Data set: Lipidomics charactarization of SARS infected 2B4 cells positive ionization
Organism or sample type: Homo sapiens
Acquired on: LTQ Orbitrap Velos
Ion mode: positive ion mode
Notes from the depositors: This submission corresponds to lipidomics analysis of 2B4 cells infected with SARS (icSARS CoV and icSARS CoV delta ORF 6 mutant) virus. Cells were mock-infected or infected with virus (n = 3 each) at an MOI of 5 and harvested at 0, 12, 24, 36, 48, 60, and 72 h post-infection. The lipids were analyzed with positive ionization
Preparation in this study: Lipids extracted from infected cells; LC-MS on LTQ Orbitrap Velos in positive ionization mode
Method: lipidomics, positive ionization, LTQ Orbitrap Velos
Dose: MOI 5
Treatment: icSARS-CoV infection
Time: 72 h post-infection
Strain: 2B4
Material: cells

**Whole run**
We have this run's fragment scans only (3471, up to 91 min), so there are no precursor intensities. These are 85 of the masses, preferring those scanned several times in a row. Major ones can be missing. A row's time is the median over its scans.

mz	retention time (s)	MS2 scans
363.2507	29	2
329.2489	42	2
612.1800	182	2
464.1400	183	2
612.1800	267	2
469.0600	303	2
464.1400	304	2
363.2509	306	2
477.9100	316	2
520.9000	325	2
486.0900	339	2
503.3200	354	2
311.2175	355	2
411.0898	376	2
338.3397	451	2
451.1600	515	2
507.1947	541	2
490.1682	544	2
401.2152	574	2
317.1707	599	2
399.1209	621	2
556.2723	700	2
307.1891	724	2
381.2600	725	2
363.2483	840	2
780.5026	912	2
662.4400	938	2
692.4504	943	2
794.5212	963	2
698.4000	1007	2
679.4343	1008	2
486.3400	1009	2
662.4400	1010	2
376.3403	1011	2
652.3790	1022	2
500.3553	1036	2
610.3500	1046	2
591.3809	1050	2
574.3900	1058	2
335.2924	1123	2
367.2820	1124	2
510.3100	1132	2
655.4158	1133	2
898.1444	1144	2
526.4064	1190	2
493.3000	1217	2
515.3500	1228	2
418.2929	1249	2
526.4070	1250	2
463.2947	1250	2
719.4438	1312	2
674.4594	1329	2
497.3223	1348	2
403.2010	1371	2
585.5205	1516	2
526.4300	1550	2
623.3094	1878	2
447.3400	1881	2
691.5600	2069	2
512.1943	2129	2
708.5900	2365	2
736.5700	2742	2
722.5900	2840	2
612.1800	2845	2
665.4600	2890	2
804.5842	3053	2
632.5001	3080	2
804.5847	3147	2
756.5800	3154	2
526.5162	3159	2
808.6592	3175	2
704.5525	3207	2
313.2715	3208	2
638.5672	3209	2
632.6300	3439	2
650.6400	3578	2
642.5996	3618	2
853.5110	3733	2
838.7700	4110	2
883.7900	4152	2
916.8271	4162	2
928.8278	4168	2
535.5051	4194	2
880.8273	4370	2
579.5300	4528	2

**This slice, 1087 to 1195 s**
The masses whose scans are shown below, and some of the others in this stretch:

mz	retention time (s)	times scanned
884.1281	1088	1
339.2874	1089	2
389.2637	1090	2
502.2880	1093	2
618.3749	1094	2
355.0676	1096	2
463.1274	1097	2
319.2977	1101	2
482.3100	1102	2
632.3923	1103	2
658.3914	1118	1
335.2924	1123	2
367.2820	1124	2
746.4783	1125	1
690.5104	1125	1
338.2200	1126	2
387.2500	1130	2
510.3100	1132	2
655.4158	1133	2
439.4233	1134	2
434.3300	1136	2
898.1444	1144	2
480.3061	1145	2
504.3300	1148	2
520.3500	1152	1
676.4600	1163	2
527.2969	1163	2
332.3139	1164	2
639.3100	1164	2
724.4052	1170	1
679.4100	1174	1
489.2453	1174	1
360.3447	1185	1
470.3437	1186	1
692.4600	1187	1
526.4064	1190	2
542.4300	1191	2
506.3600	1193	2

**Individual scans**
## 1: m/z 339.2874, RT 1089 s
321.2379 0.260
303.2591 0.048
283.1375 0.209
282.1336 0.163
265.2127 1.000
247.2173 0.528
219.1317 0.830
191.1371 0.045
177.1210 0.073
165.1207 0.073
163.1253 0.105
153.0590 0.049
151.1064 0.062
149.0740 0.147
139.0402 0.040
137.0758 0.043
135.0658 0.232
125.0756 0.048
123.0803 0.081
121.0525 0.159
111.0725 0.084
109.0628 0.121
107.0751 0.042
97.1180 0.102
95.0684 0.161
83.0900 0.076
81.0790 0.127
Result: Best ion formula, uncertain: C21H39O3+. This scan alone may not settle the call. Much of the strong signal is not assigned to this ion.

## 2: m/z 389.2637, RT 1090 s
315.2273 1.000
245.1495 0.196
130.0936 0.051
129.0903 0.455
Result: Low-mass fragments fit 129.0903 C7H13O2+. Candidate ion formulas, none certain: C22H38NaO4+, score 0.16. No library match.

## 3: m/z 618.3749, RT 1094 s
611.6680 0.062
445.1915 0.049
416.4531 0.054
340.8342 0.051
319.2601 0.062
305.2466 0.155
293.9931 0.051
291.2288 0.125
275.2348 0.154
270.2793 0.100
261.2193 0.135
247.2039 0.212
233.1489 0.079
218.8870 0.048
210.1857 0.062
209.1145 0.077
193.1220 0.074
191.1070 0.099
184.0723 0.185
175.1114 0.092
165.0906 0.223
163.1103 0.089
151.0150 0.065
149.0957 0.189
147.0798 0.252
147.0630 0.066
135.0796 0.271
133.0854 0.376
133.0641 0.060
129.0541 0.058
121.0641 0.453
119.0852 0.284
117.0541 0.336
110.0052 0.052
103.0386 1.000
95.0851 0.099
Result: Candidate ion formulas, none certain: C38H52NO6+, score 0.56. If C38H52NO6+: assigned ions: 319.2601 C21H35O2+, 305.2466 C20H33O2+, 275.2348 C19H31O+, 261.2193 C18H29O+, 247.2039 C17H27O+, 193.1220 C12H17O2+, 175.1114 C12H15O+, 165.0906 C10H13O2+, 163.1103 C11H15O+, 149.0957 C10H13O+, 147.0798 C10H11O+, 135.0796 C9H11O+, 133.0641 C9H9O+, 129.0541 C6H9O3+, 121.0641 C8H9O+, 119.0852 C9H11+, 117.0541 C5H9O3+, 103.0386 C4H7O3+, 95.0851 C7H11+. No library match.

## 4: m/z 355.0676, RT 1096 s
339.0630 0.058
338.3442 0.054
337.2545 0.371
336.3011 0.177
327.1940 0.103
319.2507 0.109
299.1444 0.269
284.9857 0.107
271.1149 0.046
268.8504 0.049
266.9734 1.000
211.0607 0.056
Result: Reads as siloxane background ion. This scan alone may not settle the call.

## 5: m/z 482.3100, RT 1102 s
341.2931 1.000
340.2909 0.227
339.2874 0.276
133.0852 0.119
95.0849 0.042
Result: Precursor loses C2H8NO4P to 341.2931. Low-mass fragments fit 133.0852 C6H13O3+. No formula scored well. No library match.

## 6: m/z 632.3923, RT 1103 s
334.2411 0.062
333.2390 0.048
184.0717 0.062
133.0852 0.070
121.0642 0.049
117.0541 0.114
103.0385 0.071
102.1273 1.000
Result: Low-mass fragments fit 133.0852 C6H13O3+, 117.0541 C5H9O3+, 103.0385 C4H7O3+, 102.1273 C6H16N+. No formula scored well. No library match.

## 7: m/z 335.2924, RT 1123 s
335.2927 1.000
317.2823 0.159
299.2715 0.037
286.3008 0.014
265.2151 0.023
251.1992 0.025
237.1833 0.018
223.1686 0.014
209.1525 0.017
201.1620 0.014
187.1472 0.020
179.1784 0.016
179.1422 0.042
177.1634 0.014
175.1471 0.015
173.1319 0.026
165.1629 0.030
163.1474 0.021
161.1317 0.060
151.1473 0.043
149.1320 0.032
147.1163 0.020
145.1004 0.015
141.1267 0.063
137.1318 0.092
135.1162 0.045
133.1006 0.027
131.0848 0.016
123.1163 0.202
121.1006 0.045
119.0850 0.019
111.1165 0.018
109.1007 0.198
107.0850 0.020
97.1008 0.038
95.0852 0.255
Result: Likely formula C22H38O2 ([M+H]+, ion C22H39O2+). Class: Fatty Acyls.
Peak formulas, by exact mass: 95.0852: C7H11+; 97.1008: C7H13+; 107.0850: C8H11+; 109.1007: C8H13+; 111.1165: C8H15+; 119.0850: C9H11+; 121.1006: C9H13+; 123.1163: C9H15+; 131.0848: C10H11+; 133.1006: C10H13+; 135.1162: C10H15+; 137.1318: C10H17+; 141.1267: C9H17O+; 145.1004: C11H13+; 147.1163: C11H15+; 149.1320: C11H17+; 151.1473: C11H19+; 161.1317: C12H17+; 163.1474: C12H19+; 165.1629: C12H21+; 173.1319: C13H17+; 175.1471: C13H19+; 177.1634: C13H21+; 179.1422: C12H19O+; 179.1784: C13H23+; 209.1525: C13H21O2+; 223.1686: C14H23O2+; 237.1833: C15H25O2+; 251.1992: C16H27O2+; 265.2151: C17H29O2+; 299.2715: C22H35+; 317.2823: C22H37O+; 335.2927: C22H39O2+ (precursor)

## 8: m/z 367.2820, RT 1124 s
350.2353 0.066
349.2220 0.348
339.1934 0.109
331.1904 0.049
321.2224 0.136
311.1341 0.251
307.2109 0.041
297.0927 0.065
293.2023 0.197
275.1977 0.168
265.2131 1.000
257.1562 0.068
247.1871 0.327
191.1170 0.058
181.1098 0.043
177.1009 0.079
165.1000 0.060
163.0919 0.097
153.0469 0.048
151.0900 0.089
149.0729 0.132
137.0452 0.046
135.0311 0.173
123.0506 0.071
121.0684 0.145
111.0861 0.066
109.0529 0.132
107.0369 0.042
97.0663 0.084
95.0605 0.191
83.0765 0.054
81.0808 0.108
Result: Best ion formula, uncertain: C22H39O4+. This scan alone may not settle the call. Much of the strong signal is not assigned to this ion.

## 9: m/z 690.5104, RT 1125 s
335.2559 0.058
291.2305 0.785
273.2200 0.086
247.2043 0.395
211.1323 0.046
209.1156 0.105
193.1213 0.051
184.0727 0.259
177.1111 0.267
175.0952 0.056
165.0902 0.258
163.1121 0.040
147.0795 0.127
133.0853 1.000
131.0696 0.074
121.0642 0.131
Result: Likely formula C37H68O10 ([M+NH4]+, ion C37H72NO10+).
Ranked candidates for C37H68O10 [M+NH4]+: CCCCCCCCCc1ccc(OCCOCCOCCOCCOCCOCCOCCOCCOCCOCCCC)cc1: 0.13; CCCCCCCCCc1ccc(OCCOCCOCCOCCOCCOCCOCCOCCOCCOC(C)(C)C)cc1 (in silico): 0.07; not listed: 0.80
Peak formulas, by exact mass: 121.0642: C8H9O+; 131.0696: C6H11O3+; 147.0795: C10H11O+; 165.0902: C10H13O2+; 175.0952: C8H15O4+; 193.1213: C12H17O2+; 209.1156: C12H17O3+; 211.1323: C12H19O3+; 247.2043: C17H27O+; 273.2200: C19H29O+; 291.2305: C19H31O2+; 335.2559: C21H35O3+

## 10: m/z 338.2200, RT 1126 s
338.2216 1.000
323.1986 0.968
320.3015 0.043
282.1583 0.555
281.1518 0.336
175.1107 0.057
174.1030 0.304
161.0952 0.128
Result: Best ion formula, uncertain: C21H28N3O+.
Peak formulas, by exact mass: 161.0952: C11H13O+; 174.1030: C12H14O+•; 175.1107: C12H15O+; 281.1518: C17H19N3O+•; 282.1583: C17H20N3O+; 323.1986: C20H25N3O+•; 338.2216: C21H28N3O+ (precursor)

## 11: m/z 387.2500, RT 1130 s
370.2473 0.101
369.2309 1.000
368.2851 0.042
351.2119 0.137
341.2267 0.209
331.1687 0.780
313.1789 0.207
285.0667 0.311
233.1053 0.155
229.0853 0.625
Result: Best ion formula, uncertain: C24H35O4+. Much of the strong signal is not assigned to this ion.

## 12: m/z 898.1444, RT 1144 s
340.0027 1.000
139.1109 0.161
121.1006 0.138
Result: Low-mass fragments fit 139.1109 C9H15O+, 121.1006 C9H13+. No formula scored well. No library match.

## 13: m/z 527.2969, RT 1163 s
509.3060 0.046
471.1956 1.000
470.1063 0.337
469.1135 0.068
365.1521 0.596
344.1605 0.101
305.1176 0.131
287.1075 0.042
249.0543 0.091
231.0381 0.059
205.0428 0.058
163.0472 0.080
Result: Best ion formula, uncertain: C31H43O7+. This scan alone may not settle the call. Much of the strong signal is not assigned to this ion.

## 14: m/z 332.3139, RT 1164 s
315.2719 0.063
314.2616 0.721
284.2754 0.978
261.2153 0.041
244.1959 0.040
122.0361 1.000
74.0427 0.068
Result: The ion is C19H42NO3+. This scan alone may not settle the call.

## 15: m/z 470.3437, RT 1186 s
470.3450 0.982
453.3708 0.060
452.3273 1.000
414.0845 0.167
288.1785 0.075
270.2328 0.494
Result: Best ion formula, uncertain: C26H48NO6+.

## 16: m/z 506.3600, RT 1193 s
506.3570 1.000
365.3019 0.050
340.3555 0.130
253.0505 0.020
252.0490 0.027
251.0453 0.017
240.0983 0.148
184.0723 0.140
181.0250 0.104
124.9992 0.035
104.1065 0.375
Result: Likely formula C26H52NO6P ([M+H]+, ion C26H53NO6P+). Class: Glycerophospholipids.
Peak formulas, by exact mass: 104.1065: C5H14NO+; 124.9992: C2H6O4P+; 181.0250: C5H10O5P+; 184.0723: C5H15NO4P+; 240.0983: C8H19NO5P+; 340.3555: C22H46NO+; 365.3019: C23H41O3+; 506.3570: C26H53NO6P+ (precursor)

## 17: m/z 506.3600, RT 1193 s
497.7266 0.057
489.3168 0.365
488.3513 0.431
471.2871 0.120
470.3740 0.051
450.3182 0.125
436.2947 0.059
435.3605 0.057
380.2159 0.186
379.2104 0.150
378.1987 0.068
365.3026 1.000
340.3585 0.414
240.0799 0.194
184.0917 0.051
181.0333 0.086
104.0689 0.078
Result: The ion is C26H53NO6P+. This scan alone may not settle the call.

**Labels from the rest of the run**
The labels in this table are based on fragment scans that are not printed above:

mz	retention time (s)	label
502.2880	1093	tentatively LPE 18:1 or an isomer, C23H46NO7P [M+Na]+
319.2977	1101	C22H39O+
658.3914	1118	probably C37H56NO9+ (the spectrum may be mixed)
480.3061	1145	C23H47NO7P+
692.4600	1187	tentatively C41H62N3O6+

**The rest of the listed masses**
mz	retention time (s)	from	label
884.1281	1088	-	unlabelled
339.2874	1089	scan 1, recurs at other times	tentatively C21H39O3+ (the spectrum may be mixed) (perhaps background, or a peak's tail)
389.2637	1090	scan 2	unlabelled
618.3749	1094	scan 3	unlabelled
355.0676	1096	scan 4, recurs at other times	probably a siloxane background ion (perhaps background, or a peak's tail)
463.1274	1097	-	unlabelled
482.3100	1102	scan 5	unlabelled
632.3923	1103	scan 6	unlabelled
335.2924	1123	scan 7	probably C22H38O2 [M+H]+
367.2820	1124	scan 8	tentatively C22H39O4+ (the spectrum may be mixed)
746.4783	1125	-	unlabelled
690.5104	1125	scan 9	probably C37H68O10 [M+NH4]+
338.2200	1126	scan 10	tentatively C21H28N3O+
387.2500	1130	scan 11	tentatively C24H35O4+ (the spectrum may be mixed)
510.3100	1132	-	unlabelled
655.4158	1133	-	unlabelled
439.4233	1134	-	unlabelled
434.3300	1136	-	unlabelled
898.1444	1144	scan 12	unlabelled
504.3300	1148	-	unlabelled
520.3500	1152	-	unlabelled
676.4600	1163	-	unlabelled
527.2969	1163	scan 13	tentatively C31H43O7+ (the spectrum may be mixed)
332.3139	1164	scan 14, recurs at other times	probably C19H42NO3+ (perhaps background, or a peak's tail)
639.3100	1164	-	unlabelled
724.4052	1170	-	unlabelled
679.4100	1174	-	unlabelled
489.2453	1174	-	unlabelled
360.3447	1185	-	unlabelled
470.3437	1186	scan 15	tentatively C26H48NO6+
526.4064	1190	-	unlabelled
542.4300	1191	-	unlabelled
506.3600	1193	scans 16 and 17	probably C26H52NO6P [M+H]+